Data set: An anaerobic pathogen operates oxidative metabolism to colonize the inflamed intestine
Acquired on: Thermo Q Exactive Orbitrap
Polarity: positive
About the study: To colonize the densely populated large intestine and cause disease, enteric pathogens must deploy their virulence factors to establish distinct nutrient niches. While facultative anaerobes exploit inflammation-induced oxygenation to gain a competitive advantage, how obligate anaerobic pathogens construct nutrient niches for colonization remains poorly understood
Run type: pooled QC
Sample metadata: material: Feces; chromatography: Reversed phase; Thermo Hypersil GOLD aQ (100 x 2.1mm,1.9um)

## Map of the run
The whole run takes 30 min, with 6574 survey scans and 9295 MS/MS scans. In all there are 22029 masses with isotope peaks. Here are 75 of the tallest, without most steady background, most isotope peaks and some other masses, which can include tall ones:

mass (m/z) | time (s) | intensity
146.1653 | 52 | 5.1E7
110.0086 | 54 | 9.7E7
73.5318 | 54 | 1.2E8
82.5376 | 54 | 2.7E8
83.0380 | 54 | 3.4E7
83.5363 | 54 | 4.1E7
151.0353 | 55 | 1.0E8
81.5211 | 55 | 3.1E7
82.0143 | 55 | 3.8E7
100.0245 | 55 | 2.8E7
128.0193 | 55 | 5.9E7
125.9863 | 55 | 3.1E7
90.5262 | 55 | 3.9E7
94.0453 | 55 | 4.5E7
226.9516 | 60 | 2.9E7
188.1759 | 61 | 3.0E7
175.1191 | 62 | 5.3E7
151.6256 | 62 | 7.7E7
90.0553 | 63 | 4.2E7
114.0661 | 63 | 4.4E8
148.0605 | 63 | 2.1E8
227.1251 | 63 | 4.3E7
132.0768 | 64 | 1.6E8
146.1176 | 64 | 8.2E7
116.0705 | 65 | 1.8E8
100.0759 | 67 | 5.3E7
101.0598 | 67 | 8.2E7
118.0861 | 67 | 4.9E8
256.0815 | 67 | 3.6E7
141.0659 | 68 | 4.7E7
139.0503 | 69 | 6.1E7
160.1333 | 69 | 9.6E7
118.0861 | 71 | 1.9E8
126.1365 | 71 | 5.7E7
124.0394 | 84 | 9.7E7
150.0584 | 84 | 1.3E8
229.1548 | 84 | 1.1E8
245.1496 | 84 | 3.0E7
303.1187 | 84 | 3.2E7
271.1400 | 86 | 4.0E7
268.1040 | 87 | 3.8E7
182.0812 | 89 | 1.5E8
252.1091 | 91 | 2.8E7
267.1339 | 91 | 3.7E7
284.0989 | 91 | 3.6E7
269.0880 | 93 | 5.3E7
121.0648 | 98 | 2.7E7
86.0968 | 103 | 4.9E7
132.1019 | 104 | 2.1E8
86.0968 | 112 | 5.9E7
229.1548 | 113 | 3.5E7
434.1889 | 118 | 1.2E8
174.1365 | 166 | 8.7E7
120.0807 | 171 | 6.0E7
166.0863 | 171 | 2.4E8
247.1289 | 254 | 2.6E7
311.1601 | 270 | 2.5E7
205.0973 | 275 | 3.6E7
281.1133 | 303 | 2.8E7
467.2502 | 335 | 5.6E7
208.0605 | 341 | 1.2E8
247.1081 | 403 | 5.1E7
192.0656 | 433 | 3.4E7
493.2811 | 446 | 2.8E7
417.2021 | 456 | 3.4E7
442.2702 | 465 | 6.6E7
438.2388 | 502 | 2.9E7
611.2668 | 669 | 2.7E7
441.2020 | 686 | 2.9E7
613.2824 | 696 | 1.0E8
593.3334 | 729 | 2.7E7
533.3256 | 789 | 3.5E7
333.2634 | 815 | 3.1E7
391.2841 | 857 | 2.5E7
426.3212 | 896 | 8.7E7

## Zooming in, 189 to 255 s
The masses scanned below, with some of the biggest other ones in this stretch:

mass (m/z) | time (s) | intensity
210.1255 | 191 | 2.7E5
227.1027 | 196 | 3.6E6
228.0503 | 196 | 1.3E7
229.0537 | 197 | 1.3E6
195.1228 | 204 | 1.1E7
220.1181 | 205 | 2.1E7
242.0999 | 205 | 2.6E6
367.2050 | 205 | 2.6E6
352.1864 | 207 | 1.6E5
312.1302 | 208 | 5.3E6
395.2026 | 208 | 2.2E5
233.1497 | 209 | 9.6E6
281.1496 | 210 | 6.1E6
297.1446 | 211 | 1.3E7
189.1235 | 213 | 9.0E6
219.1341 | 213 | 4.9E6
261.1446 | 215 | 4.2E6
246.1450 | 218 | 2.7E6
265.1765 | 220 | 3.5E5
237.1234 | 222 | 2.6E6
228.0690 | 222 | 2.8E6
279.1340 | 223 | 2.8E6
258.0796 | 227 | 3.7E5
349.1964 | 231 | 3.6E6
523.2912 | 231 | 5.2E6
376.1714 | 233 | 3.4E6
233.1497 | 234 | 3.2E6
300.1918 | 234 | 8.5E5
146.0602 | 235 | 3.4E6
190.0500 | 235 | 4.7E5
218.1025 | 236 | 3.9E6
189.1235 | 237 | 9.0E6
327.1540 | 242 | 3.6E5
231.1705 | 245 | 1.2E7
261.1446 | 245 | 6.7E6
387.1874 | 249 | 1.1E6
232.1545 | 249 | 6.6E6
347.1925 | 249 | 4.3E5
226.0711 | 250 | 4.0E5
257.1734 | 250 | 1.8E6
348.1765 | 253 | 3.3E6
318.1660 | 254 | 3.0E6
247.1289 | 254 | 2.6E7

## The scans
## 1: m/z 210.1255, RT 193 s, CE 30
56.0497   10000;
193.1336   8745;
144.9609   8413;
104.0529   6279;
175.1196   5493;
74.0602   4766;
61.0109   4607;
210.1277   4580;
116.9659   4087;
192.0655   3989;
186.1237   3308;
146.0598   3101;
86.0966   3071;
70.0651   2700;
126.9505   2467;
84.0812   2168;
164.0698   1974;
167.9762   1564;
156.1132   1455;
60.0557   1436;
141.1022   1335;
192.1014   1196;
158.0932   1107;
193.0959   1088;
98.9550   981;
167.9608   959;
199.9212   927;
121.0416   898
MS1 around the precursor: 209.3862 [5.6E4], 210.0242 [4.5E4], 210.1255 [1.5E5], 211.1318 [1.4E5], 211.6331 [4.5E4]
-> By mass alone: 156.1132 C7H14N3O+, 141.1022 C7H13N2O+, 86.0966 C5H12N+, 84.0812 C5H10N+, 74.0602 C3H8NO+, 70.0651 C4H8N+, 56.0497 C3H6N+. Commonly read as 86.0966 (leucine or isoleucine immonium), 84.0812 (lysine or pipecolate immonium), 70.0651 (proline immonium), though other structures fit.

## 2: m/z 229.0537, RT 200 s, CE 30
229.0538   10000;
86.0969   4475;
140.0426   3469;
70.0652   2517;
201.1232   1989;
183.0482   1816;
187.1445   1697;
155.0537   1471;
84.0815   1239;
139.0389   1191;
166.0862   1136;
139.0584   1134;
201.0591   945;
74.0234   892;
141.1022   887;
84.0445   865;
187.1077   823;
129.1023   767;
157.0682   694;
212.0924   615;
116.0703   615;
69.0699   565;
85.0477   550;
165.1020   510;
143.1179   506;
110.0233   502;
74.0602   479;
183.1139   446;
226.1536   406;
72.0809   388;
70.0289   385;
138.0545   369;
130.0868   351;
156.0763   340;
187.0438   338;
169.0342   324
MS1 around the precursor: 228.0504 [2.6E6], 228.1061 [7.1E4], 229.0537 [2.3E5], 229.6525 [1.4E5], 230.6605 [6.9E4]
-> The ion is C9H10NO6+. The selected precursor is its M+1 isotope peak. The spectrum may be mixed.

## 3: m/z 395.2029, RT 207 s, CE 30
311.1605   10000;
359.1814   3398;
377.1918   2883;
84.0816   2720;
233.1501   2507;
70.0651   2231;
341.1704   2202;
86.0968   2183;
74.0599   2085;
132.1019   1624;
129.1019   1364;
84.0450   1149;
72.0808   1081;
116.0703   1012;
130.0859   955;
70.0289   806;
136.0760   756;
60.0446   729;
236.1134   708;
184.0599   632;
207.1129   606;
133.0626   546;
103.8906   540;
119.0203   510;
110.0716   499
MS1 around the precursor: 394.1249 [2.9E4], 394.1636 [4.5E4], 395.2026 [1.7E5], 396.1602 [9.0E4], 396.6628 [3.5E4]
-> Ion formula probably C16H31N2O9+. Estimated probability 0.59.
Peak formulas, by exact mass:
- 60.0446 C2H6NO+
- 70.0289 C3H4NO+
- 70.0651 C4H8N+
- 72.0808 C4H10N+
- 74.0599 C3H8NO+
- 84.0450 C4H6NO+
- 84.0816 C5H10N+
- 86.0968 C5H12N+
- 116.0703 C5H10NO2+
- 129.1019 C6H13N2O+
- 130.0859 C6H12NO2+
- 132.1019 C6H14NO2+
- 136.0760 C8H10NO+
- 184.0599 C8H10NO4+
- 207.1129 C11H15N2O2+
- 233.1501 C10H21N2O4+
- 236.1134 C9H18NO6+
- 311.1605 C15H23N2O5+
- 341.1704 C16H25N2O6+
- 359.1814 C16H27N2O7+
- 377.1918 C16H29N2O8+

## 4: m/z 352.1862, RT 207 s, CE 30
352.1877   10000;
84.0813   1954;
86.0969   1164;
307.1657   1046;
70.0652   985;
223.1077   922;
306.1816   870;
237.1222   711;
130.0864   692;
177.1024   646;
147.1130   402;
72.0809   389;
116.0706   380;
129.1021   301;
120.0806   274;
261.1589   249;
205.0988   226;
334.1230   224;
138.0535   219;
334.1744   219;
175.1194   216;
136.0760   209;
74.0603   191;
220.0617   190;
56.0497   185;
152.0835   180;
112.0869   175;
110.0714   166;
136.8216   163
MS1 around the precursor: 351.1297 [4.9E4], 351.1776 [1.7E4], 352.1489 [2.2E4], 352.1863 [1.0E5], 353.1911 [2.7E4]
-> Ranked ion formulas (unconfirmed): C17H26N3O5+, score 0.56. Top candidate: [M+H]+ of C17H25N3O5. If C17H26N3O5+: peaks explained: 307.1657 C16H23N2O4+, 306.1816 C16H24N3O3+, 223.1077 C11H15N2O3+, 177.1024 C10H13N2O+, 147.1130 C6H15N2O2+, 136.0760 C8H10NO+, 130.0864 C6H12NO2+, 129.1021 C6H13N2O+, 120.0806 C8H10N+, 116.0706 C5H10NO2+, 112.0869 C5H10N3+, 110.0714 C5H8N3+, 86.0969 C5H12N+, 84.0813 C5H10N+, 74.0603 C3H8NO+, 72.0809 C4H10N+, 70.0652 C4H8N+, 56.0497 C3H6N+. Losses from the precursor: CH3NO to 307.1657, CH2O2 to 306.1816.

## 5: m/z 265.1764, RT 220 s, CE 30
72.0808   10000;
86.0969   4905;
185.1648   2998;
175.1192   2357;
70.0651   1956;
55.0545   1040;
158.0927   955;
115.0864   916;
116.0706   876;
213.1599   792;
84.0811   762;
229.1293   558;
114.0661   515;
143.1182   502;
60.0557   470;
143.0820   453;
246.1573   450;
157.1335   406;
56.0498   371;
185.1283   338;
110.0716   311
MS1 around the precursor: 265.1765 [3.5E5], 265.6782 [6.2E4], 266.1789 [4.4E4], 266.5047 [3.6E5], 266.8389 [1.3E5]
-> Ranked ion formulas (unconfirmed): C11H25N2O5+, score 0.09. By mass alone: 143.1182 C7H15N2O+, 116.0706 C5H10NO2+, 115.0864 C5H11N2O+, 114.0661 C4H8N3O+, 86.0969 C5H12N+, 84.0811 C5H10N+, 72.0808 C4H10N+, 70.0651 C4H8N+, 55.0545 C4H7+. Commonly read as 86.0969 (leucine or isoleucine immonium), 70.0651 (proline immonium), though other structures fit.

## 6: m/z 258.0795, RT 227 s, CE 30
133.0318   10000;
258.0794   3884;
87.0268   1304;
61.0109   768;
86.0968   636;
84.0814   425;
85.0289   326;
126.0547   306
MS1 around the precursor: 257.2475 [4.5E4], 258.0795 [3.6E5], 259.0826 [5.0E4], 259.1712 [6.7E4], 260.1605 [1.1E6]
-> Ranked ion formulas (unconfirmed): C11H16NO4S+, score 0.89. If C11H16NO4S+: fragment formulas: 133.0318 C5H9O2S+, 87.0268 C4H7S+, 86.0968 C5H12N+, 84.0814 C5H10N+, 61.0109 C2H5S+.

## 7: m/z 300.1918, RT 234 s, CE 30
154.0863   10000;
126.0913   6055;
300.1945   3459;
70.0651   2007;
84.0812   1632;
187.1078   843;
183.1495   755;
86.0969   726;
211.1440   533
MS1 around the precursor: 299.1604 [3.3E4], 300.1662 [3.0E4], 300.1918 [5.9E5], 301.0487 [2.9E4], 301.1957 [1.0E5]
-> Likely formula C14H25N3O4 ([M+H]+, ion C14H26N3O4+). Estimated probability 0.72.
Peak formulas, by exact mass:
- 70.0651 C4H8N+
- 84.0812 C5H10N+
- 86.0969 C5H12N+
- 126.0913 C7H12NO+
- 154.0863 C8H12NO2+
- 183.1495 C10H19N2O+
- 187.1078 C8H15N2O3+
- 211.1440 C11H19N2O2+
- 300.1945 precursor

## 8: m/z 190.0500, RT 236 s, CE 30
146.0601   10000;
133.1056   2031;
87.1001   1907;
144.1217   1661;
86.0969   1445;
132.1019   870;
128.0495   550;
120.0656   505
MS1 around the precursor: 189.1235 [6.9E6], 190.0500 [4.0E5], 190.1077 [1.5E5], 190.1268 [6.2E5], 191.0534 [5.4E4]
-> Ion formula probably C10H8NO3+. Estimated probability 0.77. The spectrum may be mixed.
Structure candidates, most likely first:
- 2-hydroxyquinolin-1-ium-1-carboxylic acid, O=C(O)[n+]1c(O)ccc2ccccc21 as [M+H]+ 0.22
- quinolin-2-yl hydrogen carbonate, O=C(O)Oc1ccc2ccccc2n1 as [M+H]+ 0.08
- 1-oxoisoquinoline-2-carboxylic acid, O=C(O)n1ccc2ccccc2c1=O as [M+H]+ 0.03
- not listed 0.67
Peak formulas, by exact mass:
- 128.0495 C9H6N+
- 146.0601 C9H8NO+

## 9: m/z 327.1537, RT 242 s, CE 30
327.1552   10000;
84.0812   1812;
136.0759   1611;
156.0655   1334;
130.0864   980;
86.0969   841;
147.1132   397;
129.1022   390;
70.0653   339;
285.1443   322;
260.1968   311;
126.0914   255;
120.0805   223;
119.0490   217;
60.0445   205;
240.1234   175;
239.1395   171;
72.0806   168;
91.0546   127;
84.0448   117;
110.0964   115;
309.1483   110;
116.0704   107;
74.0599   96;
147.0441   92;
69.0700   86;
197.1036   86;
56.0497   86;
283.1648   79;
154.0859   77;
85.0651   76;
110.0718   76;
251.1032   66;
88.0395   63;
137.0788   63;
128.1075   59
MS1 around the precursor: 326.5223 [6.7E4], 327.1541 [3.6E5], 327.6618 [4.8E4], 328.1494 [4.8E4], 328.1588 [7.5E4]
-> Ion formula probably C15H23N2O6+. Estimated probability 0.60.
Peak formulas, by exact mass:
- 56.0497 C3H6N+
- 60.0445 C2H6NO+
- 69.0700 C5H9+
- 70.0653 C4H8N+
- 72.0806 C4H10N+
- 74.0599 C3H8NO+
- 84.0448 C4H6NO+
- 84.0812 C5H10N+
- 85.0651 C5H9O+
- 86.0969 C5H12N+
- 91.0546 C7H7+
- 110.0964 C7H12N+
- 116.0704 C5H10NO2+
- 119.0490 C8H7O+
- 120.0805 C8H10N+
- 126.0914 C7H12NO+
- 129.1022 C6H13N2O+
- 130.0864 C6H12NO2+
- 136.0759 C8H10NO+
- 147.0441 C9H7O2+
- 147.1132 C6H15N2O2+
- 154.0859 C8H12NO2+
- 156.0655 C7H10NO3+
- 239.1395 C12H19N2O3+
- 240.1234 C12H18NO4+
- 283.1648 C14H23N2O4+
- 285.1443 C13H21N2O5+
- 327.1552 precursor

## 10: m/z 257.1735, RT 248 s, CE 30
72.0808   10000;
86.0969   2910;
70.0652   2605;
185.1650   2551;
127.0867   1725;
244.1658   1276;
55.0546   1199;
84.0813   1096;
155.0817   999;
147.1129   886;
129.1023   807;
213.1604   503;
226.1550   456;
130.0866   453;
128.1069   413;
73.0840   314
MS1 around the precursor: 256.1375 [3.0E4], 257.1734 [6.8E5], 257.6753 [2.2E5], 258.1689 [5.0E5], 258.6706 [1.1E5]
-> By mass alone: 86.0969 C5H12N+, 84.0813 C5H10N+, 72.0808 C4H10N+, 70.0652 C4H8N+, 55.0546 C4H7+. Commonly read as 86.0969 (leucine or isoleucine immonium), 70.0652 (proline immonium), though other structures fit.

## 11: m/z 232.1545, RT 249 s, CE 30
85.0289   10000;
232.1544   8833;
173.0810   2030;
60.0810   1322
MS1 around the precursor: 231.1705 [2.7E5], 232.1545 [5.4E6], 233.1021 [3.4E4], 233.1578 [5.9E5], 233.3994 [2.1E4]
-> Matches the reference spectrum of CAR 4:0: C11H22NO4, ion [M]+. Compound class: acylcarnitine.
Peak formulas, by exact mass:
- 60.0810 C3H10N+
- 85.0289 C4H5O2+
- 173.0810 C8H13O4+
- 232.1544 precursor

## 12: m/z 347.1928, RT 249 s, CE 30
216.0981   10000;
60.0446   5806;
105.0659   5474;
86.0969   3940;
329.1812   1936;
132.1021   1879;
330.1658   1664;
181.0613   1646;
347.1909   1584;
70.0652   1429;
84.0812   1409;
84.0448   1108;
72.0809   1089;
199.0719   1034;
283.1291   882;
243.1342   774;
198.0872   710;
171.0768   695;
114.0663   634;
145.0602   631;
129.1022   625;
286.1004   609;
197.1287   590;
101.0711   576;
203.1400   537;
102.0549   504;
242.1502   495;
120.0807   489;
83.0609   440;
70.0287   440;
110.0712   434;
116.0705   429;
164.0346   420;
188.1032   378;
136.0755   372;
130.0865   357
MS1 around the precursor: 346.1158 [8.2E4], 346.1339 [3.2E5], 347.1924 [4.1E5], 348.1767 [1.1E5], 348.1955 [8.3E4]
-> [M+H]+ of C14H26N4O6; a weak lead is Ser-Gln-Ile, CCC(C)C(NC(=O)C(CCC(N)=O)NC(=O)C(N)CO)C(=O)O or something close to it. Estimated probability 0.52. Class: Carboxylic acids and derivatives.
Structure candidates for C14H26N4O6 [M+H]+, most likely first:
- Ser-Gln-Ile, CCC(C)C(NC(=O)C(CCC(N)=O)NC(=O)C(N)CO)C(=O)O 0.13
- Ser-Gln-Leu, CC(C)CC(NC(=O)C(CCC(N)=O)NC(=O)C(N)CO)C(=O)O 0.10
- not listed 0.77
Peak formulas, by exact mass:
- 60.0446 C2H6NO+
- 70.0287 C3H4NO+
- 70.0652 C4H8N+
- 72.0809 C4H10N+
- 83.0609 C4H7N2+
- 84.0448 C4H6NO+
- 84.0812 C5H10N+
- 86.0969 C5H12N+
- 101.0711 C4H9N2O+
- 102.0549 C4H8NO2+
- 105.0659 C3H9N2O2+
- 110.0712 C5H8N3+
- 114.0663 C4H8N3O+
- 116.0705 C5H10NO2+
- 120.0807 C8H10N+
- 129.1022 C6H13N2O+
- 132.1021 C6H14NO2+
- 145.0602 C5H9N2O3+
- 164.0346 C8H6NO3+
- 171.0768 C7H11N2O3+
- 181.0613 C8H9N2O3+
- 197.1287 C10H17N2O2+
- 198.0872 C8H12N3O3+
- 199.0719 C8H11N2O4+
- 203.1400 C9H19N2O3+
- 216.0981 C8H14N3O4+
- 242.1502 C11H20N3O3+
- 243.1342 C11H19N2O4+
- 283.1291 C13H19N2O5+
- 330.1658 C14H24N3O6+
- 347.1909 precursor

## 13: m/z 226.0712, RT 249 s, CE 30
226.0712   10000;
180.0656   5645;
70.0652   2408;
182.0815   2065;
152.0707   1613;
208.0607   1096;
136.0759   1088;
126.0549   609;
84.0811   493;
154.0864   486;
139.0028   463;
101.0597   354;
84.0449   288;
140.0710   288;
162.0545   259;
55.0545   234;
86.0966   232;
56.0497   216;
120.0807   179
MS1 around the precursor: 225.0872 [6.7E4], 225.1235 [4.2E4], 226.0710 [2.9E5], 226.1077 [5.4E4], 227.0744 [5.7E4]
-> Likely formula C10H11NO5 ([M+H]+, ion C10H12NO5+). Estimated probability 0.79.
Peak formulas, by exact mass:
- 55.0545 C4H7+
- 70.0652 C4H8N+
- 84.0449 C4H6NO+
- 101.0597 C5H9O2+
- 126.0549 C6H8NO2+
- 136.0759 C8H10NO+
- 140.0710 C7H10NO2+
- 152.0707 C8H10NO2+
- 154.0864 C8H12NO2+
- 162.0545 C9H8NO2+
- 180.0656 C9H10NO3+
- 182.0815 C9H12NO3+
- 208.0607 C10H10NO4+
- 226.0712 precursor

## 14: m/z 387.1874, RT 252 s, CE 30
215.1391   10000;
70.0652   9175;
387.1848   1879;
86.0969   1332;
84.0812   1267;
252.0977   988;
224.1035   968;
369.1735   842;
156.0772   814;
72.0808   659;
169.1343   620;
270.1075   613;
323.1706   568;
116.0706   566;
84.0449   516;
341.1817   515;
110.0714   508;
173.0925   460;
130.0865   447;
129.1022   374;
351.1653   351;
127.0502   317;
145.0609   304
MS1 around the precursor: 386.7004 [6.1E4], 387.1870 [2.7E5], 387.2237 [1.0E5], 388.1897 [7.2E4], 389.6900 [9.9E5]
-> Likely formula C16H26N4O7 ([M+H]+, ion C16H27N4O7+). Estimated probability 0.98. Class: Polypeptides.
Structure candidates for C16H26N4O7 [M+H]+, most likely first:
- CC(C)C(NC(=O)C1CCCN1C(=O)CNC(=O)C(N)CC(=O)O)C(=O)O (in silico) 0.19
- not listed 0.81
Peak formulas, by exact mass:
- 70.0652 C4H8N+
- 72.0808 C4H10N+
- 84.0449 C4H6NO+
- 84.0812 C5H10N+
- 86.0969 C5H12N+
- 110.0714 C5H8N3+
- 116.0706 C5H10NO2+
- 130.0865 C6H12NO2+
- 156.0772 C6H10N3O2+
- 169.1343 C9H17N2O+
- 173.0925 C7H13N2O3+
- 215.1391 C10H19N2O3+
- 224.1035 C10H14N3O3+
- 252.0977 C11H14N3O4+
- 341.1817 C15H25N4O5+
- 387.1848 precursor

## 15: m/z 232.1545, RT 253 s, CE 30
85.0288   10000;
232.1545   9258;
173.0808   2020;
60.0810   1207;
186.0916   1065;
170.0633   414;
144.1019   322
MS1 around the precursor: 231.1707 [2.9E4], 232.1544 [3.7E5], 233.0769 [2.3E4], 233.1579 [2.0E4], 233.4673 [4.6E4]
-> CAR 4:0, C11H22NO4, [M]+ (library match). (acylcarnitine).
Peak formulas, by exact mass:
- 60.0810 C3H10N+
- 85.0288 C4H5O2+
- 144.1019 C7H14NO2+
- 173.0808 C8H13O4+
- 232.1545 precursor

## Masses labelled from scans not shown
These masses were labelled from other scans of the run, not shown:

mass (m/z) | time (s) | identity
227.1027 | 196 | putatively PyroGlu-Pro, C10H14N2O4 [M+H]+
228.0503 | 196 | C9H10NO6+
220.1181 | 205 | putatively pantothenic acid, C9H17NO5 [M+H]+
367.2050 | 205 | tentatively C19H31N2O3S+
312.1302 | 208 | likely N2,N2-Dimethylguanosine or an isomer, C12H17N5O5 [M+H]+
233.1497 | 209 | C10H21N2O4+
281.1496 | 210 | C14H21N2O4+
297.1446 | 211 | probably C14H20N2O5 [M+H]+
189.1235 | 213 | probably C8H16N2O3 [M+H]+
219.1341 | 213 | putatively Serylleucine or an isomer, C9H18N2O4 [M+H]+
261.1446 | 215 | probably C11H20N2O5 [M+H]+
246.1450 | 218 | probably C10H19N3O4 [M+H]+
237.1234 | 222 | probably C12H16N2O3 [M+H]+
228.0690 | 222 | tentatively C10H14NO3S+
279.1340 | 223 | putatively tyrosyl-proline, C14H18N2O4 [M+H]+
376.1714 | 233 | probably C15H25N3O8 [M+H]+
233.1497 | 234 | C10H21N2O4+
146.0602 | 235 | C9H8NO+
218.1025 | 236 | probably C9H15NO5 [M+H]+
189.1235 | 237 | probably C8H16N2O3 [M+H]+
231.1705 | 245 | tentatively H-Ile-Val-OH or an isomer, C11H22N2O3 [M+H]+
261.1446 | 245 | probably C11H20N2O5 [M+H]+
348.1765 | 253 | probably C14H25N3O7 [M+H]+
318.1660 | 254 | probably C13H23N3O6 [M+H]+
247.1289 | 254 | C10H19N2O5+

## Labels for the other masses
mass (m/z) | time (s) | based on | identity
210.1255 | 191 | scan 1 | unknown
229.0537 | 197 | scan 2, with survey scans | probably an isotope peak of 228.0503
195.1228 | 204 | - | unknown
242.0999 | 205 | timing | probably [M+Na]+ of the molecule that gives 220.1181 (putatively pantothenic acid)
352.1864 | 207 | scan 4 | unknown
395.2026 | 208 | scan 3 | tentatively C16H31N2O9+
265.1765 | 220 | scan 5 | unknown
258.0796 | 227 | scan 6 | unknown
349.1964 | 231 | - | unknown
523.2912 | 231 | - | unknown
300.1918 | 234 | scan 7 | probably C14H25N3O4 [M+H]+
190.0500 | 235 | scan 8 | tentatively C10H8NO3+ (the spectrum may be mixed)
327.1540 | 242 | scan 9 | tentatively C15H23N2O6+
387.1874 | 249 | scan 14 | probably C16H26N4O7 [M+H]+
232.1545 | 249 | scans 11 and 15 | putatively CAR 4:0, C11H22NO4 [M]+
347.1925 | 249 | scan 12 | tentatively Ser-Gln-Ile or an isomer, C14H26N4O6 [M+H]+
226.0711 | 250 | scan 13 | probably C10H11NO5 [M+H]+
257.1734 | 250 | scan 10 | unknown

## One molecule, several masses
- At 205 s, 2 masses probably come from one molecule, putatively pantothenic acid (C9H17NO5): 220.1181 [M+H]+ and 242.0999 [M+Na]+.